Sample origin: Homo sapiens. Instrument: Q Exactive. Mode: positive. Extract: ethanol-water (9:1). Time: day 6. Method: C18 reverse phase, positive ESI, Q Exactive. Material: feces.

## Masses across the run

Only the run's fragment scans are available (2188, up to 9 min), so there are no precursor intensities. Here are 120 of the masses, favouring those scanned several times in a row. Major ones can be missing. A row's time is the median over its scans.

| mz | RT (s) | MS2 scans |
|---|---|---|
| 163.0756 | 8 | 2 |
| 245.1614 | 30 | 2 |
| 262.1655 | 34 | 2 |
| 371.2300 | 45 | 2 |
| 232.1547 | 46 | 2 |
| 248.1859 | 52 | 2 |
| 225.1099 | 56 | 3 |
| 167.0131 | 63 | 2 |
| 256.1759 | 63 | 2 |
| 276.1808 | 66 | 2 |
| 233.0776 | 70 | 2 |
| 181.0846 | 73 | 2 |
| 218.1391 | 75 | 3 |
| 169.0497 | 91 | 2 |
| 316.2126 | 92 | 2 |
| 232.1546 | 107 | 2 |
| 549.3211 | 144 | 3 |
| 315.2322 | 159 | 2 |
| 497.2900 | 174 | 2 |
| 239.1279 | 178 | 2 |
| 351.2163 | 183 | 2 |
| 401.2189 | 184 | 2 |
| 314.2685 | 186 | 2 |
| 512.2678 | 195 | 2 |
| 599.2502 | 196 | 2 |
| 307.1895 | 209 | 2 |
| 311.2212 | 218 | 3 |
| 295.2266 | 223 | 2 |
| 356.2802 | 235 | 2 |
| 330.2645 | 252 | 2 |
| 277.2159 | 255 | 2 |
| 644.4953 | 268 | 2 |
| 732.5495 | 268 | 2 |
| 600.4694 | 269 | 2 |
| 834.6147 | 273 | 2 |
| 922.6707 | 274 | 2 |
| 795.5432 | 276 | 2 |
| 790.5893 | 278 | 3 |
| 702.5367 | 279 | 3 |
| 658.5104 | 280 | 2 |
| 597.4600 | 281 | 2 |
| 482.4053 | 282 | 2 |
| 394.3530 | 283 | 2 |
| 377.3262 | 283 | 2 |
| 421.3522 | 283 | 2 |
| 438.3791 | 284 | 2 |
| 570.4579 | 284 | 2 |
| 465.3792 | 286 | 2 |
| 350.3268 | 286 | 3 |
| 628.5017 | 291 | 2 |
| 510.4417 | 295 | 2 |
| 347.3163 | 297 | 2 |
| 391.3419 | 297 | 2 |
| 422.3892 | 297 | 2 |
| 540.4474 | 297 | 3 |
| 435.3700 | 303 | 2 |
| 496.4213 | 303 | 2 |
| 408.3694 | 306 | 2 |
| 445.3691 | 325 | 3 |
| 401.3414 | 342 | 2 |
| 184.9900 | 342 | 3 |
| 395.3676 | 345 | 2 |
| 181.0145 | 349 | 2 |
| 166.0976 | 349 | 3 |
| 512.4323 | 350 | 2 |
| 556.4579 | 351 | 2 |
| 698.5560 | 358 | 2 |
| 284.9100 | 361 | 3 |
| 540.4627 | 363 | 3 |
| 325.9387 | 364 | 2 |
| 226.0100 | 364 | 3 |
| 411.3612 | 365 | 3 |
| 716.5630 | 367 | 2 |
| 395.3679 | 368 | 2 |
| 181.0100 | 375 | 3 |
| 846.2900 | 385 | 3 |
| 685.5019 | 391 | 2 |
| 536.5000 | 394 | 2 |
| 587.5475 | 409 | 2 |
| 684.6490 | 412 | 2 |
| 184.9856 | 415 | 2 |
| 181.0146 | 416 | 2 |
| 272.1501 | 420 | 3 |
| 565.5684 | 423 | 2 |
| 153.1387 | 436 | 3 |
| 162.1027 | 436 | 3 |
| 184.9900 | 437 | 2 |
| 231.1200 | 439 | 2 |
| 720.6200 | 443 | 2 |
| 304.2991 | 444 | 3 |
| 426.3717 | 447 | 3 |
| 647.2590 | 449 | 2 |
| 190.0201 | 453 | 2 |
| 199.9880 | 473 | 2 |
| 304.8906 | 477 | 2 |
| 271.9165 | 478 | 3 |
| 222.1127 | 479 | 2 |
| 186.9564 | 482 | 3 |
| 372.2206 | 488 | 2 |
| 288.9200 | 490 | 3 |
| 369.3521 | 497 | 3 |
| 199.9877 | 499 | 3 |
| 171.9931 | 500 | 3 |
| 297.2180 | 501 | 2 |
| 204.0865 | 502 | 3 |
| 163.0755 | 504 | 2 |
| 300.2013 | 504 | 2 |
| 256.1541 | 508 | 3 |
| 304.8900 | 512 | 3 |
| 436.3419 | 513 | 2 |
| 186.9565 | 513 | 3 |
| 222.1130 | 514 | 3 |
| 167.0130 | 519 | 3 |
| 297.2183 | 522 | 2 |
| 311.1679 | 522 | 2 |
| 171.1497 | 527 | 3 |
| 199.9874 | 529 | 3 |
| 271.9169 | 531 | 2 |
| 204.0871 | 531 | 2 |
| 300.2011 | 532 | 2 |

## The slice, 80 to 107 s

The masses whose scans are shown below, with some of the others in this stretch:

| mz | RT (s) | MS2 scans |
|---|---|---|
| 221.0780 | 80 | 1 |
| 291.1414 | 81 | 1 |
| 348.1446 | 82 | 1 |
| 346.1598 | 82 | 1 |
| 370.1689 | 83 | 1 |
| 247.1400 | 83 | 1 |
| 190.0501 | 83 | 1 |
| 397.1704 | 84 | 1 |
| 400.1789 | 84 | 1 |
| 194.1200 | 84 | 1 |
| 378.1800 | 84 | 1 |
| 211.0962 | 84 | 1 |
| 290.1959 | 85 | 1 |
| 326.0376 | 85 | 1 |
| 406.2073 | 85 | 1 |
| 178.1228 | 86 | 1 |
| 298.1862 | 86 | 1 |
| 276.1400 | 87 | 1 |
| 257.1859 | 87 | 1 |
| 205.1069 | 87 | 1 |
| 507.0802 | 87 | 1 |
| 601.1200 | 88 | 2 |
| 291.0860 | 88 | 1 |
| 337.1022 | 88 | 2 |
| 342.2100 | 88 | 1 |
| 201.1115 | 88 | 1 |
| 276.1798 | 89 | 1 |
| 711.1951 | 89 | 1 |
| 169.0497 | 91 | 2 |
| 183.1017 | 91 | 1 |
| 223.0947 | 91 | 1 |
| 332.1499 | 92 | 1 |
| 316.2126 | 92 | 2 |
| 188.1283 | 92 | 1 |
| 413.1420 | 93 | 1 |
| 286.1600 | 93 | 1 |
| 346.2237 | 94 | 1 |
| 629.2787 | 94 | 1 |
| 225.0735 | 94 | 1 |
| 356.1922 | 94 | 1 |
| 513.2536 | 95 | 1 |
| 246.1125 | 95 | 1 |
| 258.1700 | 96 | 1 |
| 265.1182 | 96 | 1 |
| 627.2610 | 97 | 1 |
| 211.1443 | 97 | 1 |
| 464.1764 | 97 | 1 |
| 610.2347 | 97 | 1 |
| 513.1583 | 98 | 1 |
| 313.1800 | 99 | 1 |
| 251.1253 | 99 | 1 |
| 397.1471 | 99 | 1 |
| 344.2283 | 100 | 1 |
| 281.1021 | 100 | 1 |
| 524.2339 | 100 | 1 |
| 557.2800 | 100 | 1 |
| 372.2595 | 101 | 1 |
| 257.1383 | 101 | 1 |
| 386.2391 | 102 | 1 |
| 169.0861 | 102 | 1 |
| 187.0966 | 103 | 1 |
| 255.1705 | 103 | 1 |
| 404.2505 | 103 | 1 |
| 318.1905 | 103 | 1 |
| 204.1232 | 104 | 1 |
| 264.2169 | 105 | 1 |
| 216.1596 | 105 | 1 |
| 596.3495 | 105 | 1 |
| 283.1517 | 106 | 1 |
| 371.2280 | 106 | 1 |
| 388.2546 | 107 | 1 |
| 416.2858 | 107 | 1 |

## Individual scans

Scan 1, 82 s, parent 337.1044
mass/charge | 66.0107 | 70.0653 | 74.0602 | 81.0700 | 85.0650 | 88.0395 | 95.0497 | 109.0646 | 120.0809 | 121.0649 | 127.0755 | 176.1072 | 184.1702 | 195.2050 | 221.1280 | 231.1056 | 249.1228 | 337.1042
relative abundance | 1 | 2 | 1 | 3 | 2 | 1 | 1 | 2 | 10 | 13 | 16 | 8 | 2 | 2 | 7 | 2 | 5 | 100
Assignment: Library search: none. Tentative formulas, best first: C15H17N2O7+ 0.19. Low-mass fragments fit 120.0809 C8H10N+, 95.0497 C6H7O+, 88.0395 C3H6NO2+, 81.0700 C6H9+, 74.0602 C3H8NO+, 70.0653 C4H8N+. Possible markers: 120.0809 (phenylalanine immonium).

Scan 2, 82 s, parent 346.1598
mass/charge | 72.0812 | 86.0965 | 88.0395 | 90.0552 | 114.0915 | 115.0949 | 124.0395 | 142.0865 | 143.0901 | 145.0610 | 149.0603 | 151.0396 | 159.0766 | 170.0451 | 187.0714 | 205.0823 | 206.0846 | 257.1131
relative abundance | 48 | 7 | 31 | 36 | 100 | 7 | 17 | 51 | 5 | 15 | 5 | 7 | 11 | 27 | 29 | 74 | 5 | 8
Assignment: Likely formula C14H23N3O7 ([M+H]+, ion C14H24N3O7+). Likely class: Polypeptides.
Possible structures for C14H23N3O7 [M+H]+ (probability): 0.22 CC(=O)NC(C(=O)NC(CC(=O)O)C(=O)NC(C)C(=O)O)C(C)C (in silico); 0.03 CC(=O)NC(C(=O)NC(C)C(=O)NC(CC(=O)O)C(=O)O)C(C)C; 0.75 something else
Annotated peaks: m/z 72.0812 C4H10N+; m/z 86.0965 C5H12N+; m/z 88.0395 C3H6NO2+; m/z 90.0552 C3H8NO2+; m/z 114.0915 C6H12NO+; m/z 124.0395 C6H6NO2+; m/z 142.0865 C7H12NO2+; m/z 145.0610 C5H9N2O3+; m/z 149.0603 C9H9O2+; m/z 151.0396 C8H7O3+; m/z 159.0766 C6H11N2O3+; m/z 170.0451 C7H8NO4+; m/z 187.0714 C7H11N2O4+; m/z 205.0823 C7H13N2O5+; m/z 257.1131 C11H17N2O5+ (C3H7NO2 lost)

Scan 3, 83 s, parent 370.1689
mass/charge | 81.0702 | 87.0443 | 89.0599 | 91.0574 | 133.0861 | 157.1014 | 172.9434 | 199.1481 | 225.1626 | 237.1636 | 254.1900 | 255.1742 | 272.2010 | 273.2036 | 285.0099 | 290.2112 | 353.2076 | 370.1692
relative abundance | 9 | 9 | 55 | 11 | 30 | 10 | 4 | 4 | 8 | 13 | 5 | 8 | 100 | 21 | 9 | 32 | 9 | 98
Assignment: Ion formula probably C14H28NO10+. This scan alone may not settle the call.

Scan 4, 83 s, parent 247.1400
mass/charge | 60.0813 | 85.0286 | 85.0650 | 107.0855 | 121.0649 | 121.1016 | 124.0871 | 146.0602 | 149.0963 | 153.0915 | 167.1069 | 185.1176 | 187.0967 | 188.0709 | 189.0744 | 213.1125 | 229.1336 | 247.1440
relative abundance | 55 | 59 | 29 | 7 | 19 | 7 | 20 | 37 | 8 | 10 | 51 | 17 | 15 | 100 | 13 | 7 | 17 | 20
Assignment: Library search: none. No confident formula. Low-mass fragments fit 107.0855 C8H11+, 85.0286 C4H5O2+, 60.0813 C3H10N+. Possible markers: 85.0286 (the acylcarnitine marker).

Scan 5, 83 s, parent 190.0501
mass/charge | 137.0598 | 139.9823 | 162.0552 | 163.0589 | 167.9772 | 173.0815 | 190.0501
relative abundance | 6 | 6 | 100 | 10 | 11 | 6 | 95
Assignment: [M+H]+ of C10H7NO3, probably Kynurenic acid, O=C(O)c1cc(=O)c2ccccc2[nH]1. Likely class: Quinolines and derivatives. This scan alone may not settle the call.
Possible structures for C10H7NO3 [M+H]+ (probability): 0.78 Kynurenic acid, O=C(O)c1cc(=O)c2ccccc2[nH]1; 0.22 something else
Annotated peaks: m/z 162.0552 C9H8NO2+ (CO lost); m/z 190.0501 C10H8NO3+ precursor

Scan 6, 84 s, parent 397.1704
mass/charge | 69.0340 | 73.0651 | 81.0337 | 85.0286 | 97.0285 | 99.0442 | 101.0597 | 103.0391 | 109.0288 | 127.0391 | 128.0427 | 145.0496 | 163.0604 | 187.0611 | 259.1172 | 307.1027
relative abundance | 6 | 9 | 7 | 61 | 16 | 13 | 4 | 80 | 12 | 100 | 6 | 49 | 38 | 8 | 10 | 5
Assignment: Likely formula C16H28O11 ([M+H]+, ion C16H29O11+). Likely class: Saccharolipids.
Annotated peaks: m/z 69.0340 C4H5O+; m/z 73.0651 C4H9O+; m/z 81.0337 C5H5O+; m/z 85.0286 C4H5O2+; m/z 97.0285 C5H5O2+; m/z 99.0442 C5H7O2+; m/z 103.0391 C4H7O3+; m/z 109.0288 C6H5O2+; m/z 127.0391 C6H7O3+; m/z 145.0496 C6H9O4+; m/z 163.0604 C6H11O5+; m/z 187.0611 C8H11O5+; m/z 259.1172 C12H19O6+; m/z 307.1027 C12H19O9+ (C4H10O2 lost)

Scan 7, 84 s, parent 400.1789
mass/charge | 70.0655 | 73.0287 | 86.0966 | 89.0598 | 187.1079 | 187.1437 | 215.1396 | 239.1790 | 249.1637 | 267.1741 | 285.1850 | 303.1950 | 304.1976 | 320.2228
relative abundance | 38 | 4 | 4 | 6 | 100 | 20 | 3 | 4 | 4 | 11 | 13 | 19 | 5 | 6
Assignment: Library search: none. No confident formula. Low-mass fragments fit 89.0598 C4H9O2+, 70.0655 C4H8N+. Possible markers: 70.0655 (proline immonium).

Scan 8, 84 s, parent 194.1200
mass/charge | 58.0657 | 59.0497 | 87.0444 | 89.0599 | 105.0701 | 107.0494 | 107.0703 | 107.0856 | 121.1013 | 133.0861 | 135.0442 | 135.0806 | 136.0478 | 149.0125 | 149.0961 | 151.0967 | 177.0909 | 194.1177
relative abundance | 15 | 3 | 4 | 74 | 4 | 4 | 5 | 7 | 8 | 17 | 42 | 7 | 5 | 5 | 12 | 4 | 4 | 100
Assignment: Likely formula C11H15NO2 ([M+H]+, ion C11H16NO2+).
Annotated peaks: m/z 58.0657 C3H8N+; m/z 59.0497 C3H7O+; m/z 87.0444 C4H7O2+; m/z 105.0701 C8H9+ (C3H7NO2 lost); m/z 107.0494 C7H7O+ (C4H9NO lost); m/z 107.0856 C8H11+ (C3H5NO2 lost); m/z 121.1013 C9H13+ (C2H3NO2 lost); m/z 135.0442 C8H7O2+ (C3H9N lost); m/z 135.0806 C9H11O+ (C2H5NO lost); m/z 149.0961 C10H13O+ (CH3NO lost); m/z 177.0909 C11H13O2+ (NH3 lost); m/z 194.1177 C11H16NO2+ precursor

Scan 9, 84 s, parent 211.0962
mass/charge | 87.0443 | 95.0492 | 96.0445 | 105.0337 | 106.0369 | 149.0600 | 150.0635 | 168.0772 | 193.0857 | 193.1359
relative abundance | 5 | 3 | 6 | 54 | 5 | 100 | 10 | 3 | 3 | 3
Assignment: [M+H]+ of C11H14O4; a weak lead is 2-(2-Hydroxyethoxy)ethyl benzoate, O=C(OCCOCCO)c1ccccc1 or something close to it. Likely class: Benzene and substituted derivatives.
Possible structures for C11H14O4 [M+H]+ (probability): 0.43 2-(2-Hydroxyethoxy)ethyl benzoate, O=C(OCCOCCO)c1ccccc1; 0.57 something else
Annotated peaks: m/z 87.0443 C4H7O2+; m/z 105.0337 C7H5O+; m/z 149.0600 C9H9O2+ (C2H6O2 lost)

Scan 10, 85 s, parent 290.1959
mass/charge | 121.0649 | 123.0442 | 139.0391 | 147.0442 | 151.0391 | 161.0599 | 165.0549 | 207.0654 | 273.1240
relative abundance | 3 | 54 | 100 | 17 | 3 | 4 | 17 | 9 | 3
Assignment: Ion formula probably C14H28NO5+. This scan alone may not settle the call.
Annotated peaks: m/z 123.0442 C7H7O2+; m/z 139.0391 C7H7O3+; m/z 147.0442 C9H7O2+

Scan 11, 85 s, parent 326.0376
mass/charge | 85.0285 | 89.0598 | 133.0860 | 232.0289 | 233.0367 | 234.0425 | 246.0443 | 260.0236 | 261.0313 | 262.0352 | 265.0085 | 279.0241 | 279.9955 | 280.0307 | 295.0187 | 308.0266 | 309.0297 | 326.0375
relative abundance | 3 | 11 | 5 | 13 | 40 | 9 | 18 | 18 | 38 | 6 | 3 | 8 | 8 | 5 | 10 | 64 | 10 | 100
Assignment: [M+H]+ of C11H11N5O3S2, probably Urothion, CSc1c(C(O)CO)sc2nc3nc(N)[nH]c(=O)c3nc12. Likely class: Pteridines and derivatives.
Possible structures for C11H11N5O3S2 [M+H]+ (probability): 0.76 Urothion, CSc1c(C(O)CO)sc2nc3nc(N)[nH]c(=O)c3nc12; 0.24 something else
Annotated peaks: m/z 85.0285 C4H5O2+; m/z 232.0289 C9H6N5OS+ (C2H6O2S lost); m/z 246.0443 C10H8N5OS+ (CH4O2S lost); m/z 260.0236 C10H6N5O2S+; m/z 261.0313 C10H7N5O2S+•; m/z 279.0241 C10H9N5OS2+•; m/z 279.9955 C9H6N5O2S2+ (C2H6O lost); m/z 280.0307 C10H10N5OS2+ (CH2O2 lost); m/z 295.0187 C10H9N5O2S2+•; m/z 308.0266 C11H10N5O2S2+ (H2O lost); m/z 326.0375 C11H12N5O3S2+ precursor

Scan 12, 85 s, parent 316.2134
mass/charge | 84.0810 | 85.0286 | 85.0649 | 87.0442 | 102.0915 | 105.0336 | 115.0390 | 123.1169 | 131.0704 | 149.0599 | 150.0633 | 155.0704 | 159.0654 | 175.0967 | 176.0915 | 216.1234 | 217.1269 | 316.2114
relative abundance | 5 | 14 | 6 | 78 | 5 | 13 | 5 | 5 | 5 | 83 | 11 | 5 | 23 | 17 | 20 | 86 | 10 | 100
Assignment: Likely formula C16H29NO5 ([M+H]+, ion C16H30NO5+). This scan alone may not settle the call.
Possible structures for C16H29NO5 [M+H]+ (probability): 0.40 COC(=O)CCC(=O)OCCN1C(C)(C)CC(O)CC1(C)C; 0.05 C=C(CC(=O)OC)OOCCN1C(C)(C)CC(O)CC1(C)C; 0.03 COC(=O)CCC(=O)OCCN1C(C)(C)CCC(O)C1(C)C; 0.52 something else
Annotated peaks: m/z 84.0810 C5H10N+; m/z 85.0286 C4H5O2+; m/z 85.0649 C5H9O+; m/z 87.0442 C4H7O2+; m/z 102.0915 C5H12NO+; m/z 105.0336 C7H5O+; m/z 115.0390 C5H7O3+; m/z 123.1169 C9H15+; m/z 131.0704 C6H11O3+; m/z 149.0599 C9H9O2+; m/z 155.0704 C8H11O3+; m/z 159.0654 C7H11O4+; m/z 175.0967 C8H15O4+; m/z 176.0915 C7H14NO4+; m/z 216.1234 C10H18NO4+; m/z 316.2114 C16H30NO5+ precursor

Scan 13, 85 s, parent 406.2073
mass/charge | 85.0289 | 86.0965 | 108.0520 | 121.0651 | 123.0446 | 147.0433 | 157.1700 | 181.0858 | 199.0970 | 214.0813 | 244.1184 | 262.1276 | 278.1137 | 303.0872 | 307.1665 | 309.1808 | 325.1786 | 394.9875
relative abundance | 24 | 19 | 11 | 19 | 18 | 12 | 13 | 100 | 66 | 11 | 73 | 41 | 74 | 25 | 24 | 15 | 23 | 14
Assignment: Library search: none. No confident formula. Low-mass fragments fit 157.1700 C9H21N2+, 123.0446 C7H7O2+, 86.0965 C5H12N+, 85.0289 C4H5O2+. Possible markers: 86.0965 (leucine or isoleucine immonium).

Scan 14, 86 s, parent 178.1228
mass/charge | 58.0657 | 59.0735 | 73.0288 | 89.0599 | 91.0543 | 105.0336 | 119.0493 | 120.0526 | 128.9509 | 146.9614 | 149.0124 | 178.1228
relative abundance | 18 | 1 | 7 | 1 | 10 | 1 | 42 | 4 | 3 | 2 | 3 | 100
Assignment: Likely formula C11H16NO ([M]+, ion C11H16NO+).
Possible structures for C11H16NO [M]+ (probability): 0.52 trimethyl(phenacyl)azanium, C[N+](C)(C)CC(=O)c1ccccc1; 0.48 something else
Annotated peaks: m/z 58.0657 C3H8N+; m/z 91.0543 C7H7+ (C4H9NO lost); m/z 119.0493 C8H7O+ (C3H9N lost); m/z 178.1228 C11H16NO+ precursor

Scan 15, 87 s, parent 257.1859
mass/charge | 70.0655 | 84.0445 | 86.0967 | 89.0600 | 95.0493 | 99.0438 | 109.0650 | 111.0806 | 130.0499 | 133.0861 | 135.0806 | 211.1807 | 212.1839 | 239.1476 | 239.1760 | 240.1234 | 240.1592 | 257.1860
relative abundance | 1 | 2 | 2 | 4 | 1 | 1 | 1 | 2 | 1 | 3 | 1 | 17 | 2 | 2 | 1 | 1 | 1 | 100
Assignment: Likely formula C13H24N2O3 ([M+H]+, ion C13H25N2O3+).
Possible structures for C13H24N2O3 [M+H]+ (probability): 0.11 2-amino-6-(cyclohexanecarbonylamino)hexanoic acid, NC(CCCCNC(=O)C1CCCCC1)C(=O)O; 0.03 CCCCCC=CCNC(CCC(N)=O)C(=O)O; 0.86 something else
Annotated peaks: m/z 70.0655 C4H8N+; m/z 84.0445 C4H6NO+; m/z 86.0967 C5H12N+; m/z 95.0493 C6H7O+; m/z 99.0438 C5H7O2+; m/z 109.0650 C7H9O+; m/z 111.0806 C7H11O+; m/z 130.0499 C5H8NO3+; m/z 135.0806 C9H11O+; m/z 211.1807 C12H23N2O+ (CH2O2 lost); m/z 239.1760 C13H23N2O2+ (H2O lost); m/z 240.1592 C13H22NO3+ (NH3 lost); m/z 257.1860 C13H25N2O3+ precursor

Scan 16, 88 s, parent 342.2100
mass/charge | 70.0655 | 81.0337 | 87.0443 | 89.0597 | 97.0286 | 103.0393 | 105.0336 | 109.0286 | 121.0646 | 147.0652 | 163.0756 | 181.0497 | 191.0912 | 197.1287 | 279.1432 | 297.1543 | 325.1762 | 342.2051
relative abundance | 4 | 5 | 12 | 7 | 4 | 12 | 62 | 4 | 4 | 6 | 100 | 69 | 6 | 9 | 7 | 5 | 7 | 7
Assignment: Ion formula probably C14H32NO8+. This scan alone may not settle the call.
Annotated peaks: m/z 81.0337 C5H5O+; m/z 87.0443 C4H7O2+; m/z 89.0597 C4H9O2+; m/z 97.0286 C5H5O2+; m/z 103.0393 C4H7O3+; m/z 105.0336 C7H5O+; m/z 121.0646 C8H9O+; m/z 147.0652 C6H11O4+; m/z 163.0756 C10H11O2+; m/z 181.0497 C9H9O4+; m/z 279.1432 C12H23O7+; m/z 297.1543 C12H25O8+ (C2H7N lost)

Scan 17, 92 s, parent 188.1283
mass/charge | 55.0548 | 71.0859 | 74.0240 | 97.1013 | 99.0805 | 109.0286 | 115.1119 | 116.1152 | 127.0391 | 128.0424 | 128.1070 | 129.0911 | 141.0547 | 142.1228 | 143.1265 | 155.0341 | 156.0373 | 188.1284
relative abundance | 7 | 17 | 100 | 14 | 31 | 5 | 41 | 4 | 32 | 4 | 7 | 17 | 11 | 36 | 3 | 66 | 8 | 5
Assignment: Tentatively 2-amino-4-oxononanoic acid, CCCCCC(=O)CC(N)C(=O)O (C9H17NO3, [M+H]+). Likely class: Carboxylic acids and derivatives.
Possible structures for C9H17NO3 [M+H]+ (probability): 0.67 2-amino-4-oxononanoic acid, CCCCCC(=O)CC(N)C(=O)O; 0.33 something else
Annotated peaks: m/z 55.0548 C4H7+; m/z 71.0859 C5H11+; m/z 74.0240 C2H4NO2+; m/z 97.1013 C7H13+ (C2H5NO3 lost); m/z 99.0805 C6H11O+ (C3H7NO2 lost); m/z 115.1119 C7H15O+ (C2H3NO2 lost); m/z 128.1070 C7H14NO+ (C2H4O2 lost); m/z 129.0911 C7H13O2+ (C2H5NO lost); m/z 142.1228 C8H16NO+ (CH2O2 lost); m/z 188.1284 C9H18NO3+ precursor

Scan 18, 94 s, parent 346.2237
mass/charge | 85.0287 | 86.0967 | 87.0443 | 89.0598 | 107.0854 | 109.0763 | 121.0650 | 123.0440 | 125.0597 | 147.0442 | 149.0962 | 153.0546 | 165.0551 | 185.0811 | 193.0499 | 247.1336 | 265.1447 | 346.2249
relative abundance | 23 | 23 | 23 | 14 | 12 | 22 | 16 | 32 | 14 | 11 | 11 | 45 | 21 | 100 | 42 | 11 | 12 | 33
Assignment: Ion formula probably C17H32NO6+. This scan alone may not settle the call.
Annotated peaks: m/z 85.0287 C4H5O2+; m/z 87.0443 C4H7O2+; m/z 89.0598 C4H9O2+; m/z 107.0854 C8H11+; m/z 121.0650 C8H9O+; m/z 123.0440 C7H7O2+; m/z 125.0597 C7H9O2+; m/z 147.0442 C9H7O2+; m/z 149.0962 C10H13O+; m/z 153.0546 C8H9O3+; m/z 165.0551 C9H9O3+; m/z 185.0811 C9H13O4+; m/z 247.1336 C15H19O3+; m/z 265.1447 C15H21O4+; m/z 346.2249 C17H32NO6+ precursor

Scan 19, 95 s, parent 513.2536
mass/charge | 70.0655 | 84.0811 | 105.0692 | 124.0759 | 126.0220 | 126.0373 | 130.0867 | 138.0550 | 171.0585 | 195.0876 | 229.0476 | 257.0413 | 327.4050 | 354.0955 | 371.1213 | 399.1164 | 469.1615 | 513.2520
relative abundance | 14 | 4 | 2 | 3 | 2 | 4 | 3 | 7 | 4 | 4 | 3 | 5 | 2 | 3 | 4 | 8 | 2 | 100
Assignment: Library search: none. No confident formula. Low-mass fragments fit 84.0811 C5H10N+, 70.0655 C4H8N+. Possible markers: 84.0811 (lysine or pipecolate immonium), 70.0655 (proline immonium).

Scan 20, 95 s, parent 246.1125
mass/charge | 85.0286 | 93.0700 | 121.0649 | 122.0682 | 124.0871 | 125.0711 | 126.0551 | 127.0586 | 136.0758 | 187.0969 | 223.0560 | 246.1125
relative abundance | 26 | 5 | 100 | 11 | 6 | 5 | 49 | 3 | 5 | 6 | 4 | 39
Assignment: Ion formula C14H16NO3+; adduct and structure open.
Annotated peaks: m/z 85.0286 C4H5O2+; m/z 93.0700 C7H9+; m/z 121.0649 C8H9O+; m/z 126.0551 C6H8NO2+; m/z 136.0758 C8H10NO+; m/z 246.1125 C14H16NO3+ precursor

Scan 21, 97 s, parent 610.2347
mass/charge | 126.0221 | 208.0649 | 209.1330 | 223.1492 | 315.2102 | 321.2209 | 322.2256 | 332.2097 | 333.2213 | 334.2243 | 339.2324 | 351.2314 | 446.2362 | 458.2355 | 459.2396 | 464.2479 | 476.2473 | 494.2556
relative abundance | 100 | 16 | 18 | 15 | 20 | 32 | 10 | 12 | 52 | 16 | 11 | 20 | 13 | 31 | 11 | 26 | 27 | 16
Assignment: Likely formula C26H43NO11S2 ([M+H]+, ion C26H44NO11S2+). Likely class: Steroids and steroid derivatives.
Annotated peaks: m/z 126.0221 C2H8NO3S+; m/z 208.0649 C7H14NO4S+; m/z 209.1330 C16H17+; m/z 223.1492 C17H19+; m/z 315.2102 C24H27+; m/z 321.2209 C23H29O+; m/z 332.2097 C17H34NOS2+; m/z 333.2213 C24H29O+; m/z 339.2324 C23H31O2+; m/z 351.2314 C24H31O2+

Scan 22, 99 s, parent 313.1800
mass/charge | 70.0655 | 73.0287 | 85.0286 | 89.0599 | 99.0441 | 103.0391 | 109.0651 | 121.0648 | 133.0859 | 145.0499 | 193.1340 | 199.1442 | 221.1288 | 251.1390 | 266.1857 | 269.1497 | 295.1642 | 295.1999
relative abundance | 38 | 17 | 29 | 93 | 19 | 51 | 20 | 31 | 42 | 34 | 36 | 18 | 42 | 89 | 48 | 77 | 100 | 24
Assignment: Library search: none. No confident formula. Low-mass fragments fit 103.0391 C4H7O3+, 89.0599 C4H9O2+, 85.0286 C4H5O2+, 73.0287 C3H5O2+, 70.0655 C4H8N+. Possible markers: 89.0599 (polyethylene glycol unit), 70.0655 (proline immonium).

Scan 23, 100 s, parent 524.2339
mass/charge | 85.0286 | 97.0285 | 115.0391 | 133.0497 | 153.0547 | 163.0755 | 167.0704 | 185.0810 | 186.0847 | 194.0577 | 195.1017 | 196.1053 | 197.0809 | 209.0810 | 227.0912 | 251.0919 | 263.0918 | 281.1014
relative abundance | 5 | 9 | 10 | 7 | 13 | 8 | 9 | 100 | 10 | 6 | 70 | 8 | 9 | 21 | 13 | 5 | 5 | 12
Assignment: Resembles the [M+NH4]+ spectrum of Kelampayoside A (COc1cc(OC2OC(COC3OCC(O)(CO)C3O)C(O)C(O)C2O)cc(OC)c1OC, m/z 496.2025); the precursor differs by +C2H4. Formula C22H34O13, [M+NH4]+. The formula is firmer than the structure.
Annotated peaks: m/z 85.0286 C4H5O2+; m/z 97.0285 C5H5O2+; m/z 115.0391 C5H7O3+; m/z 133.0497 C5H9O4+; m/z 153.0547 C8H9O3+; m/z 167.0704 C9H11O3+; m/z 185.0810 C9H13O4+; m/z 195.1017 C11H15O3+; m/z 197.0809 C10H13O4+; m/z 209.0810 C11H13O4+; m/z 227.0912 C11H15O5+; m/z 251.0919 C13H15O5+; m/z 263.0918 C14H15O5+; m/z 281.1014 C14H17O6+

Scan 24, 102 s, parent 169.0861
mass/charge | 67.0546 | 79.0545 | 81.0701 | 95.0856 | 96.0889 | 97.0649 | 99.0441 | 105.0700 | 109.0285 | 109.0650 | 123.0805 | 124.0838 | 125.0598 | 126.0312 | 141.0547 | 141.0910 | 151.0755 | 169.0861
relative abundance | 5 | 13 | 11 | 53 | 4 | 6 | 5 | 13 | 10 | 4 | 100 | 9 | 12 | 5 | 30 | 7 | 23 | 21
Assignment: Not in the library, but it fragments like Terrein (CCCC1CC(=O)C(=O)C1=O) offset by +14.0157 = +CH2. Likely C9H12O3, observed as [M+H]+. Treat the relationship as a lead only.
Annotated peaks: m/z 67.0546 C5H7+; m/z 79.0545 C6H7+ (C3H6O3 lost); m/z 81.0701 C6H9+ (C3H4O3 lost); m/z 95.0856 C7H11+ (C2H2O3 lost); m/z 97.0649 C6H9O+ (C3H4O2 lost); m/z 99.0441 C5H7O2+ (C4H6O lost); m/z 105.0700 C8H9+ (CH2O2 + H2O lost); m/z 109.0285 C6H5O2+ (C3H8O lost); m/z 109.0650 C7H9O+ (C2H4O2 lost); m/z 123.0805 C8H11O+ (CH2O2 lost); m/z 125.0598 C7H9O2+ (C2H4O lost); m/z 141.0910 C8H13O2+ (CO lost); m/z 151.0755 C9H11O2+ (H2O lost); m/z 169.0861 C9H13O3+ precursor

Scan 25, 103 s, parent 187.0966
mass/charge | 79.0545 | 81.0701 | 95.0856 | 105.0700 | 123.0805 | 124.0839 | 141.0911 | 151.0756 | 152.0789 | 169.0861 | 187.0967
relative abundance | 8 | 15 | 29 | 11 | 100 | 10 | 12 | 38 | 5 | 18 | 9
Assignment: Ion formula C9H15O4+; adduct and structure open.
Annotated peaks: m/z 79.0545 C6H7+; m/z 81.0701 C6H9+; m/z 95.0856 C7H11+ (C2H4O4 lost); m/z 105.0700 C8H9+; m/z 123.0805 C8H11O+ (CH2O2 + H2O lost); m/z 141.0911 C8H13O2+ (CH2O2 lost); m/z 151.0756 C9H11O2+ (2 H2O lost); m/z 169.0861 C9H13O3+ (H2O lost); m/z 187.0967 C9H15O4+ precursor

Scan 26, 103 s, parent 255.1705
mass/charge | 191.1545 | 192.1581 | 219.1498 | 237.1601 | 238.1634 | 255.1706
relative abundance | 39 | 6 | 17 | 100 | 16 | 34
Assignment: Ion formula probably C13H23N2O3+.
Annotated peaks: m/z 191.1545 C12H19N2+ (CH2O2 + H2O lost); m/z 219.1498 C13H19N2O+ (2 H2O lost); m/z 237.1601 C13H21N2O2+ (H2O lost); m/z 255.1706 C13H23N2O3+ precursor

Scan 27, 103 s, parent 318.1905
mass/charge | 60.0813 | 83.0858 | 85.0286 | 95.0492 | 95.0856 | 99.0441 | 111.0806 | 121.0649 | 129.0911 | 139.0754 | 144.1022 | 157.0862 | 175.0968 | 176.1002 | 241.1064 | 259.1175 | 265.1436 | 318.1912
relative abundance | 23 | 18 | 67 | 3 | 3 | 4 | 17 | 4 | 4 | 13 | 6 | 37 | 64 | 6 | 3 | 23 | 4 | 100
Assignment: Likely formula C15H27NO6 ([M+H]+, ion C15H28NO6+).
Annotated peaks: m/z 60.0813 C3H10N+; m/z 83.0858 C6H11+; m/z 85.0286 C4H5O2+; m/z 95.0492 C6H7O+; m/z 95.0856 C7H11+; m/z 99.0441 C5H7O2+; m/z 111.0806 C7H11O+; m/z 121.0649 C8H9O+; m/z 129.0911 C7H13O2+; m/z 139.0754 C8H11O2+; m/z 144.1022 C7H14NO2+; m/z 157.0862 C8H13O3+; m/z 175.0968 C8H15O4+; m/z 241.1064 C12H17O5+; m/z 259.1175 C12H19O6+ (C3H9N lost); m/z 265.1436 C15H21O4+ (2 H2O + NH3 lost); m/z 318.1912 C15H28NO6+ precursor

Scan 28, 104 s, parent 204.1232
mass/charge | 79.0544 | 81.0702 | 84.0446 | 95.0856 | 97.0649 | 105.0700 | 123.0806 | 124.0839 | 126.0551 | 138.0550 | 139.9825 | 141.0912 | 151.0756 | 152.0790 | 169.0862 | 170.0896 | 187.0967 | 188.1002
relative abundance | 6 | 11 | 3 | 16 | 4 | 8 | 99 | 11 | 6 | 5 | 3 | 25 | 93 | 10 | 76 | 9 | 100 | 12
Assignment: Ion formula C9H18NO4+; adduct and structure open.
Annotated peaks: m/z 79.0544 C6H7+; m/z 81.0702 C6H9+; m/z 95.0856 C7H11+; m/z 105.0700 C8H9+; m/z 123.0806 C8H11O+; m/z 141.0912 C8H13O2+ (CH5NO2 lost); m/z 151.0756 C9H11O2+ (2 H2O + NH3 lost); m/z 169.0862 C9H13O3+ (H2O + NH3 lost); m/z 187.0967 C9H15O4+ (NH3 lost)

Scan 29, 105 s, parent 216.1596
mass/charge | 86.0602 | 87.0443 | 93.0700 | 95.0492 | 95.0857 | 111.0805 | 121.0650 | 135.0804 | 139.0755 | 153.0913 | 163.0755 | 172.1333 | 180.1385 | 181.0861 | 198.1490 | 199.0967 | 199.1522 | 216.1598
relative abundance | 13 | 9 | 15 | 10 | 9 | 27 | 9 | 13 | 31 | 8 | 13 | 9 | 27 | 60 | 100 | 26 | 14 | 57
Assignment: Likely formula C11H21NO3 ([M+H]+, ion C11H22NO3+).
Annotated peaks: m/z 86.0602 C4H8NO+; m/z 87.0443 C4H7O2+; m/z 93.0700 C7H9+; m/z 95.0492 C6H7O+; m/z 95.0857 C7H11+; m/z 111.0805 C7H11O+; m/z 121.0650 C8H9O+; m/z 135.0804 C9H11O+; m/z 139.0755 C8H11O2+; m/z 153.0913 C9H13O2+; m/z 172.1333 C9H18NO2+ (C2H4O lost); m/z 180.1385 C11H18NO+ (2 H2O lost); m/z 198.1490 C11H20NO2+ (H2O lost); m/z 216.1598 C11H22NO3+ precursor

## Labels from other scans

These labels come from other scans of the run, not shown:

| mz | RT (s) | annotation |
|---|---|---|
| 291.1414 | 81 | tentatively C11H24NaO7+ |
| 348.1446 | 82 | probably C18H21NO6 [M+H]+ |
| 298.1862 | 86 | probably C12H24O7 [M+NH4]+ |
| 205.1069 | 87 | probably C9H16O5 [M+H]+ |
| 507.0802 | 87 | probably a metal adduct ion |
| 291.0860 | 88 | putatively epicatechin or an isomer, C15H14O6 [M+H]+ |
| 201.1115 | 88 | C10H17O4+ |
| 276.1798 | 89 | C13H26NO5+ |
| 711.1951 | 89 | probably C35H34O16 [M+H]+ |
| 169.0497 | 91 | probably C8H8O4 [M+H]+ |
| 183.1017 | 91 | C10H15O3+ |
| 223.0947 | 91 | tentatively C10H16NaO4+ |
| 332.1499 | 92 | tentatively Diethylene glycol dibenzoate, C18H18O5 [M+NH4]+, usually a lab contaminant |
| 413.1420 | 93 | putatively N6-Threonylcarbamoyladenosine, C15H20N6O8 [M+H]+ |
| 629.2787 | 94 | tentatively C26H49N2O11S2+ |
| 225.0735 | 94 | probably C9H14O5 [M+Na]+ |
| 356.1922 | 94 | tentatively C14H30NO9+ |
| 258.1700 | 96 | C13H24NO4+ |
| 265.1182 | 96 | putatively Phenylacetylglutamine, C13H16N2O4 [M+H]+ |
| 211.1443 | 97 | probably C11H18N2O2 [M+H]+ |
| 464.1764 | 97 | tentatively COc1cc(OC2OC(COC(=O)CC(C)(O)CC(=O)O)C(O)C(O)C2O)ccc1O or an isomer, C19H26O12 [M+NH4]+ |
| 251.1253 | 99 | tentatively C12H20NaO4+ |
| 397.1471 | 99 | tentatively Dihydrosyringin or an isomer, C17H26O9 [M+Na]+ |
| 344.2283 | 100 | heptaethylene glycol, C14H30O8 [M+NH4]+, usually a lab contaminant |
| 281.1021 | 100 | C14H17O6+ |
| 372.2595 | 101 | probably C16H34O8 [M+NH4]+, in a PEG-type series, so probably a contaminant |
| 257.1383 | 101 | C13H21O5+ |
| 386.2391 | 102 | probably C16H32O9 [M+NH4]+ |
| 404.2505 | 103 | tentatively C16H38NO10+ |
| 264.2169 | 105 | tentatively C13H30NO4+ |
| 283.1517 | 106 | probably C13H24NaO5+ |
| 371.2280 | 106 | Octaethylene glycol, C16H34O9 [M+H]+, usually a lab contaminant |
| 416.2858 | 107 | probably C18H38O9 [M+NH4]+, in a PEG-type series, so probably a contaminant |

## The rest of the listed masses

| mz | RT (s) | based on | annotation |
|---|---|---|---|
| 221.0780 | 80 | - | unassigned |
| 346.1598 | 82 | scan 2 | probably C14H23N3O7 [M+H]+ |
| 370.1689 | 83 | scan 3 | tentatively C14H28NO10+ |
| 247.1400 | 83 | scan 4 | unassigned |
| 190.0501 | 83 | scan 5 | likely Kynurenic acid, C10H7NO3 [M+H]+ |
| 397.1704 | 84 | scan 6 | probably C16H28O11 [M+H]+ |
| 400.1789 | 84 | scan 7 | unassigned |
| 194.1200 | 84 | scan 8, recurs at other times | probably C11H15NO2 [M+H]+ (perhaps background, or a peak's tail) |
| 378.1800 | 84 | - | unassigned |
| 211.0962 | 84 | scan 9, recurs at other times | tentatively 2-(2-Hydroxyethoxy)ethyl benzoate or an isomer, C11H14O4 [M+H]+, usually a lab contaminant (perhaps background, or a peak's tail) |
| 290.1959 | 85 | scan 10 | tentatively C14H28NO5+ |
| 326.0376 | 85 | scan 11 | likely Urothion, C11H11N5O3S2 [M+H]+ |
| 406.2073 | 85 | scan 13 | unassigned |
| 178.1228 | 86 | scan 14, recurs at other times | probably C11H16NO [M]+ (perhaps background, or a peak's tail) |
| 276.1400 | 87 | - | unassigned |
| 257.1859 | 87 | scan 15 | probably C13H24N2O3 [M+H]+ |
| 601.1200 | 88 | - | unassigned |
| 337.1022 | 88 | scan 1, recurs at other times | unassigned (perhaps background, or a peak's tail) |
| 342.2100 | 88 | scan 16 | tentatively C14H32NO8+ |
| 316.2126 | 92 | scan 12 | probably C16H29NO5 [M+H]+ |
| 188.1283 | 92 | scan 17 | tentatively 2-amino-4-oxononanoic acid, C9H17NO3 [M+H]+ |
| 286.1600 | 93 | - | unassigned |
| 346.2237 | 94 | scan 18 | tentatively C17H32NO6+ |
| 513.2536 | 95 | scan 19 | unassigned |
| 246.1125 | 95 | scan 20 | C14H16NO3+ |
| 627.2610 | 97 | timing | probably [M+NH4]+ of the molecule that gives 610.2347 (C26H43NO11S2) |
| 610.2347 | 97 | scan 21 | probably C26H43NO11S2 [M+H]+ |
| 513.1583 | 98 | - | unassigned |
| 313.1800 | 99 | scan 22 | unassigned |
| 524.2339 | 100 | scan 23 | probably C22H34O13 [M+NH4]+ |
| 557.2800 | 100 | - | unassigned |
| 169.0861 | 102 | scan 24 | probably C9H12O3 [M+H]+ |
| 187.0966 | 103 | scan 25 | C9H15O4+ |
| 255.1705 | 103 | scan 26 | tentatively C13H23N2O3+ |
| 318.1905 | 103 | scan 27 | probably C15H27NO6 [M+H]+ |
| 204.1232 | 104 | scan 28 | C9H18NO4+ |
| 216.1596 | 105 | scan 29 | probably C11H21NO3 [M+H]+ |
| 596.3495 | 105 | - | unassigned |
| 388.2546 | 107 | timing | probably [M+NH4]+ of the molecule that gives 371.2280 (Octaethylene glycol), usually a lab contaminant |

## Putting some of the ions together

- At 97 s, 2 masses probably come from one molecule, C26H43NO11S2: 610.2347 [M+H]+ and 627.2610 [M+NH4]+.
- At 106 s, 2 masses probably come from one molecule, Octaethylene glycol (C16H34O9), usually a lab contaminant: 371.2280 [M+H]+ and 388.2546 [M+NH4]+.